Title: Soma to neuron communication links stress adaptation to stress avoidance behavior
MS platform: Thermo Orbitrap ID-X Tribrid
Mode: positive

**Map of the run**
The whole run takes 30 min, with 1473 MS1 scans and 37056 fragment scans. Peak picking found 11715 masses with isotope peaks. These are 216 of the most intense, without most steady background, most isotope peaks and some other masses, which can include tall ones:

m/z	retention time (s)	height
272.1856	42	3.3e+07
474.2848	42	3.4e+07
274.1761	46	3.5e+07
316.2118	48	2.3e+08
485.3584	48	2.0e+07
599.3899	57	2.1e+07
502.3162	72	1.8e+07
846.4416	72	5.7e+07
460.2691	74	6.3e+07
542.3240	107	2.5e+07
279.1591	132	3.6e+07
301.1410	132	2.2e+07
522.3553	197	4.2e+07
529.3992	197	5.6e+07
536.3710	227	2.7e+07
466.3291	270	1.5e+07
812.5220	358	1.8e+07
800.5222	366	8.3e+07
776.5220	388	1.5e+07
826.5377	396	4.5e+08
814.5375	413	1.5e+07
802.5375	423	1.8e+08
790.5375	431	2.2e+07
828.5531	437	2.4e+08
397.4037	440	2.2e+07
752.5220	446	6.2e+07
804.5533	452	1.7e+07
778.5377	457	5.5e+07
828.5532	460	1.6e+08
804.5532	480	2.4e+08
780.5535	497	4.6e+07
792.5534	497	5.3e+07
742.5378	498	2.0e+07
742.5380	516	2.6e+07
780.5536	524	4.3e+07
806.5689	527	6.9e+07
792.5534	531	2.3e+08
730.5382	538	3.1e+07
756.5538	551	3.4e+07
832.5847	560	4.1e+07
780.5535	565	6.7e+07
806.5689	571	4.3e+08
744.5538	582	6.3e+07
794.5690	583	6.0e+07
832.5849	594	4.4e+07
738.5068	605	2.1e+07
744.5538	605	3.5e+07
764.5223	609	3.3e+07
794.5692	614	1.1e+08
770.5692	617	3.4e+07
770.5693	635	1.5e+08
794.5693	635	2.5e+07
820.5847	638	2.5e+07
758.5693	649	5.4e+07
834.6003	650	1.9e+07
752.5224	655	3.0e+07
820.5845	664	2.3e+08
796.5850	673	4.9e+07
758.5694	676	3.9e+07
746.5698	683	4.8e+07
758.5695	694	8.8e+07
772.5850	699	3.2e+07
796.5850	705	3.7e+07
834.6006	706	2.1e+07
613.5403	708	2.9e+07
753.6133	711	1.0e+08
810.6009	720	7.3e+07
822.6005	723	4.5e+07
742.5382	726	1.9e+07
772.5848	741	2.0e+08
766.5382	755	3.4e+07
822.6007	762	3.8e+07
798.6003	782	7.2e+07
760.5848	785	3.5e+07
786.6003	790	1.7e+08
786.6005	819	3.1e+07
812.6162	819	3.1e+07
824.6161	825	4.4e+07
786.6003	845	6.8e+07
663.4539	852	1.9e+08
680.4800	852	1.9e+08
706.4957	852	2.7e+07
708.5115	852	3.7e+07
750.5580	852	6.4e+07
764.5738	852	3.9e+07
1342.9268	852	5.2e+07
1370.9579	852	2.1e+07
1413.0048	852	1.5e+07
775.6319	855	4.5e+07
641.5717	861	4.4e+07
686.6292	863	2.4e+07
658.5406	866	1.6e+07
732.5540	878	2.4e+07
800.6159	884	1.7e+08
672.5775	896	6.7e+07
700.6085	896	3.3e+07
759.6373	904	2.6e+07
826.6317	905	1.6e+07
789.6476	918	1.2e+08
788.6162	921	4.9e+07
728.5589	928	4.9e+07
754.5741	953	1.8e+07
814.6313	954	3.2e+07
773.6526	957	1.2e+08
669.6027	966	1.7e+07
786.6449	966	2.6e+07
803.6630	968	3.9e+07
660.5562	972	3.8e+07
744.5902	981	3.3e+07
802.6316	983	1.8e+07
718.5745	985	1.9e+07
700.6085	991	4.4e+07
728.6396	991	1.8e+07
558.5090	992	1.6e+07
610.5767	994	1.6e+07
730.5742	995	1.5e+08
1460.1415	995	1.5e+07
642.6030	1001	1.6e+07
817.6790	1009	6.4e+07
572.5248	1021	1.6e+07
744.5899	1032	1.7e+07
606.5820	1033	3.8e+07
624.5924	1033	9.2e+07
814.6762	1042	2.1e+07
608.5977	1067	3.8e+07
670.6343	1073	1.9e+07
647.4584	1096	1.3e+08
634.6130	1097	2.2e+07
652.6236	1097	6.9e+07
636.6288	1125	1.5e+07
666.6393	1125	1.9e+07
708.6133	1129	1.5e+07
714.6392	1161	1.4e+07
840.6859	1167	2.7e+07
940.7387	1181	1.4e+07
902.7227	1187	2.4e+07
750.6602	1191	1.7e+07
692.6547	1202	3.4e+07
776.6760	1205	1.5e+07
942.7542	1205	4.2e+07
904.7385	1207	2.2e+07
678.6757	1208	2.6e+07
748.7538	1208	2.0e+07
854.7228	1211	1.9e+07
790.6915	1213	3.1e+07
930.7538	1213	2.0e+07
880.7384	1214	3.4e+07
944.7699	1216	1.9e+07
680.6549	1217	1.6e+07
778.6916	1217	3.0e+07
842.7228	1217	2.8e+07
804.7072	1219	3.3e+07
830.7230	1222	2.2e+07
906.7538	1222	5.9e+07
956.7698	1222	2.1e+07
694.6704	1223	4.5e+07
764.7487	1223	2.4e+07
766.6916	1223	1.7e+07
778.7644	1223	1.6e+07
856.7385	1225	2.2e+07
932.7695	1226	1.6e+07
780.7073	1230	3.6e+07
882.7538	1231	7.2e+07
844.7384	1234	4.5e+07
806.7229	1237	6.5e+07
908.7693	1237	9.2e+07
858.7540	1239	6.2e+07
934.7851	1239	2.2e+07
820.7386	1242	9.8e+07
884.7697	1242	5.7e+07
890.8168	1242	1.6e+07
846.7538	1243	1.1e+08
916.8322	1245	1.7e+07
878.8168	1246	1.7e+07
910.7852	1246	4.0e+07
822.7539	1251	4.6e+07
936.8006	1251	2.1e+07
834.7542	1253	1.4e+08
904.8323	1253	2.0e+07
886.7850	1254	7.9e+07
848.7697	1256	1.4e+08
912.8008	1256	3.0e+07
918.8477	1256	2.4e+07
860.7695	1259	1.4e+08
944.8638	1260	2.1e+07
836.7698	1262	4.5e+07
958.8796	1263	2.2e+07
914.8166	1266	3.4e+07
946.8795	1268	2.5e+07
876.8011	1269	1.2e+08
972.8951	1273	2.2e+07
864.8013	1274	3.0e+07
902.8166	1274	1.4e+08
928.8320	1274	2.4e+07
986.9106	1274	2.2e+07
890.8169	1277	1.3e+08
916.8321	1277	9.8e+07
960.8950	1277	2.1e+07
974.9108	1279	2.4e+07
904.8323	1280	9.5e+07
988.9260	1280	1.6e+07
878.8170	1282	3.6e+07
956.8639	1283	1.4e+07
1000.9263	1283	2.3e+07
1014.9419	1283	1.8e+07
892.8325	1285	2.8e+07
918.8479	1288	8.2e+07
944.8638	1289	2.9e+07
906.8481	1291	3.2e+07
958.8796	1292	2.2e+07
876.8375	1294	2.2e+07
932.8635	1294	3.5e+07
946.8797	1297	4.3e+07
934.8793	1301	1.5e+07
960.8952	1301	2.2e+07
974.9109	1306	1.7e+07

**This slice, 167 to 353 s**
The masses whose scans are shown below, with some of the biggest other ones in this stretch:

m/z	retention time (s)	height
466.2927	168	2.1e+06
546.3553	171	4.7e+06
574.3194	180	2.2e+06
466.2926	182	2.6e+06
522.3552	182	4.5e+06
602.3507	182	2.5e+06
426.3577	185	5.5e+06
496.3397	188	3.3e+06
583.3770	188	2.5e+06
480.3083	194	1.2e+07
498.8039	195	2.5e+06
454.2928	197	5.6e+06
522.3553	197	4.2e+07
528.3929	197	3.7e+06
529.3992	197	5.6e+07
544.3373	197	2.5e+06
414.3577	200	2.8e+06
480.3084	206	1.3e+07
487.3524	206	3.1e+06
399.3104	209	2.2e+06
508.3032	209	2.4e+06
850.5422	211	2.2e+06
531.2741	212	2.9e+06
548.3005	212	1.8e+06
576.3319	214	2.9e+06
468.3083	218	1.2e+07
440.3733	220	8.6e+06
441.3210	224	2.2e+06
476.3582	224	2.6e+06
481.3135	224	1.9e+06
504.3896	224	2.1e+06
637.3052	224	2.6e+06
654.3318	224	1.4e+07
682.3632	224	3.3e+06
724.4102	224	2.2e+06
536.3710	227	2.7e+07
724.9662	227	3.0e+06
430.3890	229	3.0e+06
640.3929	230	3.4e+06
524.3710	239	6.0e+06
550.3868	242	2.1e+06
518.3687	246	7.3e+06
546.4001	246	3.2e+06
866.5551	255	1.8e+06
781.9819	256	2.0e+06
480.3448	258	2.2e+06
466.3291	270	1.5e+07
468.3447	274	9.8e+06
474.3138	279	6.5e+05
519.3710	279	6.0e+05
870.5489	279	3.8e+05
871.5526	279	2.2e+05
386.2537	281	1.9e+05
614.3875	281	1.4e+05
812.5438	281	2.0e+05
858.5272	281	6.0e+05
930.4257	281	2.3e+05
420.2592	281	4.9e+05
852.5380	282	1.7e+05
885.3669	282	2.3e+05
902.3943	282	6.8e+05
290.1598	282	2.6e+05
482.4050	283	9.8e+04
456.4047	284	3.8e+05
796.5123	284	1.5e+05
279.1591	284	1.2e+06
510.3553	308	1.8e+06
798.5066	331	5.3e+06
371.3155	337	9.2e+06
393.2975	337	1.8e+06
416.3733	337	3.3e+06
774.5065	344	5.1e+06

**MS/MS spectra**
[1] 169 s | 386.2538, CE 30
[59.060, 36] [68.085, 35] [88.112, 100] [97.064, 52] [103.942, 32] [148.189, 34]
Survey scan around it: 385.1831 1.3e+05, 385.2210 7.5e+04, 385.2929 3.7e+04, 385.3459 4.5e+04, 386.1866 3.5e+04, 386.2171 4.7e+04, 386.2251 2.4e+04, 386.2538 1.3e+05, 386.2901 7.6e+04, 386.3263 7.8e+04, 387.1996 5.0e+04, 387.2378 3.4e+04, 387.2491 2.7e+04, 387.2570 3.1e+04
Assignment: Ion formula probably C20H36NO6+. A better scan would help confirm this. (p = 0.87) The spectrum may be mixed.
Fragment ions: 88.112: C5H14N+; 97.064: C6H9O+

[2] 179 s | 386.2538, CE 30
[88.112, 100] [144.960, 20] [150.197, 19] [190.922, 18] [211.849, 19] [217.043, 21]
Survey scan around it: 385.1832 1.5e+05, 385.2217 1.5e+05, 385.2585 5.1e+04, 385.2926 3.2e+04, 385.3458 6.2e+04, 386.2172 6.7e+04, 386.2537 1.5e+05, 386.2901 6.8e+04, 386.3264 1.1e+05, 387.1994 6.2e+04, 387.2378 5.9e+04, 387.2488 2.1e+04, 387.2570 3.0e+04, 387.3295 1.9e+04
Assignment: Ion formula probably C20H36NO6+. (p = 0.66) The spectrum may be mixed.
Fragment ions: 88.112: C5H14N+

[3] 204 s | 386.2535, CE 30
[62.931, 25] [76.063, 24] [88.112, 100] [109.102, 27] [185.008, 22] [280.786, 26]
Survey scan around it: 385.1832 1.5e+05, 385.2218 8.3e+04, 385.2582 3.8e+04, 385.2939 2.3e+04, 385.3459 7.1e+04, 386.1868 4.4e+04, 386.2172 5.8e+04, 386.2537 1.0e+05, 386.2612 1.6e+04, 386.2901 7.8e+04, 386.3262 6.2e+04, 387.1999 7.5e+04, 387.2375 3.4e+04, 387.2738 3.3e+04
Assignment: Ion formula probably C20H36NO6+. A better scan would help confirm this. (p = 0.88) The spectrum may be mixed.
Fragment ions: 109.102: C8H13+; 185.008: C7H5O6+

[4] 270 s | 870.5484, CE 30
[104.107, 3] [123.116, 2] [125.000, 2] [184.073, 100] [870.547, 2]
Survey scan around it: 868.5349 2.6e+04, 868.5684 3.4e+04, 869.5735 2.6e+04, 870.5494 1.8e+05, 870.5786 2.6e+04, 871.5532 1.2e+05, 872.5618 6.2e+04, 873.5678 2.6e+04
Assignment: Ion formula probably C46H81NO12P+. (p = 0.65).
Fragment ions: 184.073: C5H15NO4P+; 870.547: C46H81NO12P+ precursor

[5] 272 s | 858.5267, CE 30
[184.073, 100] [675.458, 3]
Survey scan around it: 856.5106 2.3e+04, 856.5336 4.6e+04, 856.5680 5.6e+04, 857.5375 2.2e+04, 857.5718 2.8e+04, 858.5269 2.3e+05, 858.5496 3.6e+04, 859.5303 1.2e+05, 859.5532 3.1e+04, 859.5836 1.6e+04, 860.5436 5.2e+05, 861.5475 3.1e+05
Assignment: Ion formula C46H78NNaO10P+; adduct and structure open. (p = 0.94) Likely class: Glycerophospholipids. Another ion of the same compound would help confirm this.

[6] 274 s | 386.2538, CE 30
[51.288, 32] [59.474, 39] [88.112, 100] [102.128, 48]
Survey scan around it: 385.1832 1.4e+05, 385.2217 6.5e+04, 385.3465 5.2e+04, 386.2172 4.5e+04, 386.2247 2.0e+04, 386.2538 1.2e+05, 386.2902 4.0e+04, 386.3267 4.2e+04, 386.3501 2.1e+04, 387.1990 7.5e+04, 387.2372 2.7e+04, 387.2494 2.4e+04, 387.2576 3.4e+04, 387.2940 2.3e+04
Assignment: Ion formula probably C20H36NO6+. A better scan would help confirm this. (p = 0.77) The spectrum may be mixed.
Fragment ions: 88.112: C5H14N+; 102.128: C6H16N+

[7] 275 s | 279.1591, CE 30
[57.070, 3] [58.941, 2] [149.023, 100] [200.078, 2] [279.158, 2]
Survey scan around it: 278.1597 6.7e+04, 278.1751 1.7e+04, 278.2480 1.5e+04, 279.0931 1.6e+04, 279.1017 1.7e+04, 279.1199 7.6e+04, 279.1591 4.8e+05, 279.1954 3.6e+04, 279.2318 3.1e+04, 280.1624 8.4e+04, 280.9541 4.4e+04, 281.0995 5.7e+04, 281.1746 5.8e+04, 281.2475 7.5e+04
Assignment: Ion C16H23O4+, likely [M+H]+ of C16H22O4; structure open. (p = 0.75). Likely class: Benzene and substituted derivatives.
Fragment ions: 149.023: C8H5O3+; 279.158: C16H23O4+ precursor
Structure candidates for C16H22O4 [M+H]+, most likely first: 26% Diisobutyl phthalate, CC(C)COC(=O)c1ccccc1C(=O)OCC(C)C; 10% Dibutyl phthalate, CCCCOC(=O)c1ccccc1C(=O)OCCCC; 3% Octyl hydrogen phthalate, CCCCCCCCOC(=O)c1ccccc1C(=O)O; 61% something else

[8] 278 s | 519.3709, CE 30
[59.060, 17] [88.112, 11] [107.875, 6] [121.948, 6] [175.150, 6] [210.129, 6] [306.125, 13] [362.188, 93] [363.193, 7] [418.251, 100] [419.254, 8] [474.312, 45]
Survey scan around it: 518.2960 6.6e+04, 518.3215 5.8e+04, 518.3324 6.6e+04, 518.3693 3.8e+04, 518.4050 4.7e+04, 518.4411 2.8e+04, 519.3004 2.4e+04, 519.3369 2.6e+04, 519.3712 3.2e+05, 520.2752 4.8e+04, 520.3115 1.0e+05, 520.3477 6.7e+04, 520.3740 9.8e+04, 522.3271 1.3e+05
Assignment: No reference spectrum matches. Formula: undetermined. Precursor loses C2H7N to 474.312. Fragments with one fitting formula: 88.112 C5H14N+, 59.060 C2H7N2+.

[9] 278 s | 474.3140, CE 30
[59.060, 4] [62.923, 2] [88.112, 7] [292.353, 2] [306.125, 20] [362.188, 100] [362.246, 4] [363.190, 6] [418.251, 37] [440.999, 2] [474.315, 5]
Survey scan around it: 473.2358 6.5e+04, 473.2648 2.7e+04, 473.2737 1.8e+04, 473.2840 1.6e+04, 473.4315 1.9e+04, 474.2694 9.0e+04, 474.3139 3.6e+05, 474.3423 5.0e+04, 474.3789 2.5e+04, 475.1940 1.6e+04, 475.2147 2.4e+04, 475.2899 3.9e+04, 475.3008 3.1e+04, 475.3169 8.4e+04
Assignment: Ion formula probably C28H45NO3P+. (p = 0.72). Likely class: Benzene and substituted derivatives.
Fragment ions: 88.112: C5H14N+; 306.125: C16H21NO3P+; 362.188: C20H29NO3P+; 418.251: C24H37NO3P+; 474.315: C28H45NO3P+ precursor
Structure candidates for C28H44NO3P [M+H]+, most likely first: 18% CC(C)(C)c1ccc(OP(N)(=O)Oc2ccc(C(C)(C)C)cc2C(C)(C)C)c(C(C)(C)C)c1 (in silico); 82% something else

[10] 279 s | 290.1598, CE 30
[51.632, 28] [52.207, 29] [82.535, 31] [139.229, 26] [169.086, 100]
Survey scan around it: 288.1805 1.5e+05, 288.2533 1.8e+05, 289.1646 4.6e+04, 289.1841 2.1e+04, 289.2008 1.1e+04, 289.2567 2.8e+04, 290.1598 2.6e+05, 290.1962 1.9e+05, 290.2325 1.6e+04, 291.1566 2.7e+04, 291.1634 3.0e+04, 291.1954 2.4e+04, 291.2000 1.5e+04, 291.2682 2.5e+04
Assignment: Ion formula C13H24NO6+; adduct and structure open. A better scan would help confirm this. Much of the strong signal is not assigned to this ion.

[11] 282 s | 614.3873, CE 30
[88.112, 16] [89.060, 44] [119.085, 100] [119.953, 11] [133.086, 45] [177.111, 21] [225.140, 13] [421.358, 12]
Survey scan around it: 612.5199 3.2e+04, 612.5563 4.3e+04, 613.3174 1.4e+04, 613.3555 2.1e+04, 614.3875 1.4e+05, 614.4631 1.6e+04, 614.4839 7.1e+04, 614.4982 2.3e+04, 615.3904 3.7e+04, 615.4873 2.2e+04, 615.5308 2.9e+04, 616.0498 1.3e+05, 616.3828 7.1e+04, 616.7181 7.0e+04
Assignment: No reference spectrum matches. Formula: undetermined. Fragments with one fitting formula: 133.086 C6H13O3+, 119.085 C9H11+, 89.060 C4H9O2+, 88.112 C5H14N+.

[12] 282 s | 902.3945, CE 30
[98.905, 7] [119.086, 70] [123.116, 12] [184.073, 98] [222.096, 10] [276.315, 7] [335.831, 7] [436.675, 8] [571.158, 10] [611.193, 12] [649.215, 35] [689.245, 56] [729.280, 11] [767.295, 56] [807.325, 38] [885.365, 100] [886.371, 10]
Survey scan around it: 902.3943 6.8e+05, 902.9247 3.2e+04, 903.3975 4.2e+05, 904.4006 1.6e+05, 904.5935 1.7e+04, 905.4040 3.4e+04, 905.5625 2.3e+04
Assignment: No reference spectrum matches. Formula: undetermined. Fragments with one fitting formula: 123.116 C9H15+, 119.086 C9H11+.

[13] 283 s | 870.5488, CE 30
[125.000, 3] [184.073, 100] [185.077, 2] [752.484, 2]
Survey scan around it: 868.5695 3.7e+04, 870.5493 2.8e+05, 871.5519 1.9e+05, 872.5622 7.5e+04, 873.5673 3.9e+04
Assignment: Ion formula probably C46H81NO12P+. (p = 0.82).
Fragment ions: 184.073: C5H15NO4P+
Structure candidates for C46H81NO12P [M+H]+, most likely first: 6% CCCCCC(O)C=CC1C(=O)CC(O)C1CCCCCCC(=O)OCC(COP(=O)(O)OCC[N+](C)(C)C)OC(=O)CCCCCCCCc1oc(CCC)c(C)c1C; 6% CCCCCC(O)C=CC1C(=O)CC(O)C1CCCCCCC(=O)OC(COC(=O)CCCCCCCCc1oc(CCC)c(C)c1C)COP(=O)(O)OCC[N+](C)(C)C; 88% something else

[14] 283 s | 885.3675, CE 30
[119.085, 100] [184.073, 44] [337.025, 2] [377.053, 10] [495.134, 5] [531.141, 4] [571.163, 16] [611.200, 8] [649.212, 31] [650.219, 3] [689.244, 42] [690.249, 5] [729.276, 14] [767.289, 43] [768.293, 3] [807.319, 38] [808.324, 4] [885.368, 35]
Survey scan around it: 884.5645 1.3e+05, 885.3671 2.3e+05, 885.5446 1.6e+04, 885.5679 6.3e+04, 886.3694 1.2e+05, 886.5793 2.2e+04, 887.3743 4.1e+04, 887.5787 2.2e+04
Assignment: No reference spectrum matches. Formula: undetermined. Precursor loses C6H6 to 807.319. Fragments with one fitting formula: 119.085 C9H11+.

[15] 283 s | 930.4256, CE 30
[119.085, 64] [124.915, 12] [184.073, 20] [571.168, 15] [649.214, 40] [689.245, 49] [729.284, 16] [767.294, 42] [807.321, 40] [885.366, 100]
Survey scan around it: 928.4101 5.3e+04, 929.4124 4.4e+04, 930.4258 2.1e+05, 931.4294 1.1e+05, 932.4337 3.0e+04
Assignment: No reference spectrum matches. Formula: undetermined. Precursor loses C2H7N to 885.366. Fragments with one fitting formula: 119.085 C9H11+.

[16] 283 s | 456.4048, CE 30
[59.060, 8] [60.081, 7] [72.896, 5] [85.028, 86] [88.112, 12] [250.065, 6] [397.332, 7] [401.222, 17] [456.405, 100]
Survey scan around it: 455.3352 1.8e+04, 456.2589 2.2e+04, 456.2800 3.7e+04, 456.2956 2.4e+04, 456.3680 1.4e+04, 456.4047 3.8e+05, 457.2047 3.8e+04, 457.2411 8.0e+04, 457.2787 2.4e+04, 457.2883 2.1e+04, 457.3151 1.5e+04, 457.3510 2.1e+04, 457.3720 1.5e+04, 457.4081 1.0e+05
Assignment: [M+H]+ of CAR 20:0, C27H53NO4 (rule-based lipid annotation).
Fragment ions: 60.081: C3H10N+; 85.028: C4H5O2+; 88.112: C5H14N+; 456.405: C27H54NO4+ precursor

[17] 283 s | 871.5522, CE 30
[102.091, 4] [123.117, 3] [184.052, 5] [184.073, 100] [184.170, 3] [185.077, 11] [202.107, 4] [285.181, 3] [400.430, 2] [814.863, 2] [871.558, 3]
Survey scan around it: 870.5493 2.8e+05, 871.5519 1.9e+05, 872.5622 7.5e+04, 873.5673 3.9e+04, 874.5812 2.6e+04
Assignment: Ion formula probably C46H81NO12P+. What was isolated is the M+1 isotope of that ion. (p = 0.81)

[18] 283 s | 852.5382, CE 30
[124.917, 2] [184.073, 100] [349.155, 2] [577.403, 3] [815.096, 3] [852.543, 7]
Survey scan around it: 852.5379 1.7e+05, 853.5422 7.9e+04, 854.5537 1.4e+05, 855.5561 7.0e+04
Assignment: Ion formula probably C46H79NO11P+. (p = 0.72).
Fragment ions: 184.073: C5H15NO4P+; 852.543: C46H79NO11P+ precursor

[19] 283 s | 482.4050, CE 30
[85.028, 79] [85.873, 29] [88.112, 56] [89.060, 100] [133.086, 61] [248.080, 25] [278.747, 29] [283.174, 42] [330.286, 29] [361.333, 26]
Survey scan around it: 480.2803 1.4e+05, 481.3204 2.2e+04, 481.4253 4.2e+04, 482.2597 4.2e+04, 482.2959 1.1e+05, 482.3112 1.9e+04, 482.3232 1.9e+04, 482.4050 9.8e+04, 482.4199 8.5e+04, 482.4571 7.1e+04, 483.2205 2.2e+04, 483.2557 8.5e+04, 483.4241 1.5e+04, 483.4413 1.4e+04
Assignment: Ion formula C25H56NO7+; adduct and structure open. (p = 0.96) Likely class: Organooxygen compounds. A better scan would help confirm this. The spectrum may be mixed.
Fragment ions: 85.028: C4H5O2+; 283.174: C12H27O7+; 361.333: C24H43NO+•

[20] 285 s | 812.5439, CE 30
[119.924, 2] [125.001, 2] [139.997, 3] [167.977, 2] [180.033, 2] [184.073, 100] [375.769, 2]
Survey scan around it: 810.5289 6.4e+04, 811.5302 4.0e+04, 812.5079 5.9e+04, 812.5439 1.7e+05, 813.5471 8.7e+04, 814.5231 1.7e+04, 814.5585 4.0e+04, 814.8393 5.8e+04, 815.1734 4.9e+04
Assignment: Ion C44H79NO10P+, likely [M+H]+ of C44H78NO10P; structure open. (p = 0.75).
Fragment ions: 184.073: C5H15NO4P+
Structure candidates for C44H78NO10P [M+H]+, most likely first: 8% CCCCCCCCCCCCCCCC(=O)OCC(COP(=O)([O-])OCC[N+](C)(C)C)OC(=O)CCCC=CCC1C=CC(=O)C1C=CC(O)CCCCC; 92% something else

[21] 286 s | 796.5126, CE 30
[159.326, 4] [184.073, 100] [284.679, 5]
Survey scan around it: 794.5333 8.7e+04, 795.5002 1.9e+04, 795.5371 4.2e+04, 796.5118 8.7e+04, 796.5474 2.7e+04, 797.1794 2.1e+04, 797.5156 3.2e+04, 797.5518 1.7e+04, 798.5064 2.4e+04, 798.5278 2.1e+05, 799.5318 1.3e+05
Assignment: Tentatively the lipid PS 37:5 (C43H74NO10P, [M+H]+). A better scan would help confirm this. (p = 0.67).
Fragment ions: 184.073: C5H15NO4P+

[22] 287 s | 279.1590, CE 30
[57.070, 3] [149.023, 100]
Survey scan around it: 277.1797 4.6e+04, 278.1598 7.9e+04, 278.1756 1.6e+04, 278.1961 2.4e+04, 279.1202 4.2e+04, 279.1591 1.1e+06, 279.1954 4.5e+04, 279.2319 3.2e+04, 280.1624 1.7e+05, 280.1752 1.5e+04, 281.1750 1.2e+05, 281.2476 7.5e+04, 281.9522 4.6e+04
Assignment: Ion formula C16H23O4+; adduct and structure open. (p = 0.98). Likely class: Benzene and substituted derivatives. A better scan would help confirm this.
Fragment ions: 149.023: C8H5O3+
Structure candidates for C16H22O4 [M+H]+, most likely first: 29% Dibutyl phthalate, CCCCOC(=O)c1ccccc1C(=O)OCCCC; 5% Diisobutyl phthalate, CC(C)COC(=O)c1ccccc1C(=O)OCC(C)C; 3% Octyl hydrogen phthalate, CCCCCCCCOC(=O)c1ccccc1C(=O)O; 63% something else

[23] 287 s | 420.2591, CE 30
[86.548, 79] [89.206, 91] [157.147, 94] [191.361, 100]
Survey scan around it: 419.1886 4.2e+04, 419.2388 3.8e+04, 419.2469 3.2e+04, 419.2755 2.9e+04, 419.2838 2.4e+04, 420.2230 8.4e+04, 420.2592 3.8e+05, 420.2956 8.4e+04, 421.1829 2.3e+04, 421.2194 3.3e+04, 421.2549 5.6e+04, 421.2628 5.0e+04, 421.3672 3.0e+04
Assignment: Ion formula probably C20H38NO8+. A better scan would help confirm this. Much of the strong signal is not assigned to this ion.

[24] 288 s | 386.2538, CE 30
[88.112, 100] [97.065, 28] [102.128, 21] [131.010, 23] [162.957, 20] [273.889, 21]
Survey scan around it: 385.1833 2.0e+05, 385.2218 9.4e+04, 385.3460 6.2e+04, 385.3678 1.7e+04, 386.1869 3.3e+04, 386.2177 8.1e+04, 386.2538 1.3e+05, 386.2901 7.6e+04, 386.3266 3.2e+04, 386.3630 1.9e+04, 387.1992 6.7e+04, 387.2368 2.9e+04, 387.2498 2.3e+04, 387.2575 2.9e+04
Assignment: Ion formula probably C20H36NO6+. A better scan would help confirm this. (p = 0.79) The spectrum may be mixed.
Fragment ions: 88.112: C5H14N+; 97.065: C6H9O+; 102.128: C6H16N+

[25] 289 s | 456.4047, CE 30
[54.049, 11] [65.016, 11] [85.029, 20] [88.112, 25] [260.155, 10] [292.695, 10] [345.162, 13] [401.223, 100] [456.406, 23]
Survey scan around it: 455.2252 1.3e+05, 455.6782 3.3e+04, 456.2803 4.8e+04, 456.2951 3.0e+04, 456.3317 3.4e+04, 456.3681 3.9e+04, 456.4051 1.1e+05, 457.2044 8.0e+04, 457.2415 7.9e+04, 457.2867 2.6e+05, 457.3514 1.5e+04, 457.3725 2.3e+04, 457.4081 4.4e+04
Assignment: Ion formula C27H54NO4+; adduct and structure open. A better scan would help confirm this. Much of the strong signal is not assigned to this ion. The spectrum may be mixed.

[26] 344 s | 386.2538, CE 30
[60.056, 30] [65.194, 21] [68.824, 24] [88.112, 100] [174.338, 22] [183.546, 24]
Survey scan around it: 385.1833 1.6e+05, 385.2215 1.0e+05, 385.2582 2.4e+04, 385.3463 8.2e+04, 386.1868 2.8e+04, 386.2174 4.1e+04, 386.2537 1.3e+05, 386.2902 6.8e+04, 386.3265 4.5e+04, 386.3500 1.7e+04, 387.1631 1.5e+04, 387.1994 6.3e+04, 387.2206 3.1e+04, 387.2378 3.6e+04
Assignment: Ion formula probably C20H36NO6+. A better scan would help confirm this. (p = 0.83) The spectrum may be mixed.
Fragment ions: 88.112: C5H14N+

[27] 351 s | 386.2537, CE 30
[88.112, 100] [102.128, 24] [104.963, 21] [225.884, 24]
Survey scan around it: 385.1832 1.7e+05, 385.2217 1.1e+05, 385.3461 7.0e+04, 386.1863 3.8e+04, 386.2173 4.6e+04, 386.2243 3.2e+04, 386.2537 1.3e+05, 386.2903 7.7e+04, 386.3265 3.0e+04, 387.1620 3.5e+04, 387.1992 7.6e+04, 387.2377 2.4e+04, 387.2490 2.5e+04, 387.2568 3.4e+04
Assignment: Ion formula probably C20H36NO6+. A better scan would help confirm this. (p = 0.83) The spectrum may be mixed.
Fragment ions: 88.112: C5H14N+; 102.128: C6H16N+

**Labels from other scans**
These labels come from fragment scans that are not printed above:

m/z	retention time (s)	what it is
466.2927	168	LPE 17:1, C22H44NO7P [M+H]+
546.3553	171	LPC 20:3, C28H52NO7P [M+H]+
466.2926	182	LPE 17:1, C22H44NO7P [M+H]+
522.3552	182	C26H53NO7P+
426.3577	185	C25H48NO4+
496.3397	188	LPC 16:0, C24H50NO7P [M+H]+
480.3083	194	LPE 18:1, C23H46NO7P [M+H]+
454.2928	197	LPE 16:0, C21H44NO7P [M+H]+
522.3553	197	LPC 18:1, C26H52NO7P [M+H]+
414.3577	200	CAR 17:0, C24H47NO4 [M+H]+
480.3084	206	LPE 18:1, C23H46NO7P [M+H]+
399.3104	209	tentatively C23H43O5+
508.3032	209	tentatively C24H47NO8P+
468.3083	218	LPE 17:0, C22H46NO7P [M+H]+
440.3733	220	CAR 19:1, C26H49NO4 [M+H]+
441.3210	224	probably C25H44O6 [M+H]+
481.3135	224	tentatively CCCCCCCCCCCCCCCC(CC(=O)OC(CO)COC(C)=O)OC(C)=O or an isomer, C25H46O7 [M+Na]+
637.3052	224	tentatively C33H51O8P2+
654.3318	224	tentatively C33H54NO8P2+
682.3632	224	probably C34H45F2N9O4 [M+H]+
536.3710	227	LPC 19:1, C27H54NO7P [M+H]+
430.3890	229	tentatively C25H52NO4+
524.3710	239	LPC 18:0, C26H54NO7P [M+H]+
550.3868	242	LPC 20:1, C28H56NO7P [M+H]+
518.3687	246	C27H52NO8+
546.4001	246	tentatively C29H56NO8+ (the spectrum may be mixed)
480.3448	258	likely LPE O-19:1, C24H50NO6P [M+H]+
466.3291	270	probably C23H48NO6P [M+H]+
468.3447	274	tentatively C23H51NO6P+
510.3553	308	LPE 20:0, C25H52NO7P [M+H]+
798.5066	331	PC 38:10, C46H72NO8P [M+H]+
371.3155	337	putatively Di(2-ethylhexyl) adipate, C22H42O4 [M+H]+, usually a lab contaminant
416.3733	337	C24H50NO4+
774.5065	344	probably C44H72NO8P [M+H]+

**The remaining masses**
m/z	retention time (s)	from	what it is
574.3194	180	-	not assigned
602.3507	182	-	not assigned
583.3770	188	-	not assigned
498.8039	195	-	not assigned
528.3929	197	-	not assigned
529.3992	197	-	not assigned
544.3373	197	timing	probably [M+Na]+ of the molecule that gives 522.3553 (LPC 18:1)
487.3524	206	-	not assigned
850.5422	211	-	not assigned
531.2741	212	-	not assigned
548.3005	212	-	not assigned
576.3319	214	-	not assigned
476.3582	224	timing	probably [M+NH4]+ of the molecule that gives 481.3135 (C25H46O7)
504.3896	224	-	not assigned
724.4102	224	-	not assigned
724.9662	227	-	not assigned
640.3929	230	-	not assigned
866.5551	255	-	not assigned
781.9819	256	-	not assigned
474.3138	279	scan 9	tentatively C28H45NO3P+
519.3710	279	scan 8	not assigned
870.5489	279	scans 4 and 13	tentatively C46H81NO12P+
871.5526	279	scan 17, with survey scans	probably an isotope peak of 870.5489
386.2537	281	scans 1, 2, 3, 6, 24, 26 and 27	tentatively C20H36NO6+ (the spectrum may be mixed)
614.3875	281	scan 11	not assigned
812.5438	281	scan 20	probably C44H78NO10P [M+H]+
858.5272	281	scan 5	probably C46H78NNaO10P+
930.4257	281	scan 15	not assigned
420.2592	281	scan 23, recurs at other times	tentatively C20H38NO8+ (the spectrum may be mixed) (perhaps background, or a peak's tail)
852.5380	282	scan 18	tentatively C46H79NO11P+
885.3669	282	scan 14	not assigned
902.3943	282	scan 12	not assigned
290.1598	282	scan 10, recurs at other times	probably C13H24NO6+ (the spectrum may be mixed) (perhaps background, or a peak's tail)
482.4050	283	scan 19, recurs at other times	probably C25H56NO7+ (the spectrum may be mixed) (perhaps background, or a peak's tail)
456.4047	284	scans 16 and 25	CAR 20:0, C27H53NO4 [M+H]+
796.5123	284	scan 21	tentatively PS 37:5, C43H74NO10P [M+H]+
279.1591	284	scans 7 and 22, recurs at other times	probably C16H22O4 [M+H]+ (perhaps background, or a peak's tail)
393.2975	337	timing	probably [M+Na]+ of the molecule that gives 371.3155 (putatively Di(2-ethylhexyl) adipate), usually a lab contaminant

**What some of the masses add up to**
- At 197 s, 2 masses probably come from one molecule, LPC 18:1 (C26H52NO7P): 522.3553 [M+H]+ and 544.3373 [M+Na]+.
- At 224 s, 2 masses probably come from one molecule, tentatively CCCCCCCCCCCCCCCC(CC(=O)OC(CO)COC(C)=O)OC(C)=O or an isomer (C25H46O7): 481.3135 [M+Na]+ and 476.3582 [M+NH4]+.
- At 337 s, 2 masses probably come from one molecule, putatively Di(2-ethylhexyl) adipate (C22H42O4), usually a lab contaminant: 371.3155 [M+H]+ and 393.2975 [M+Na]+.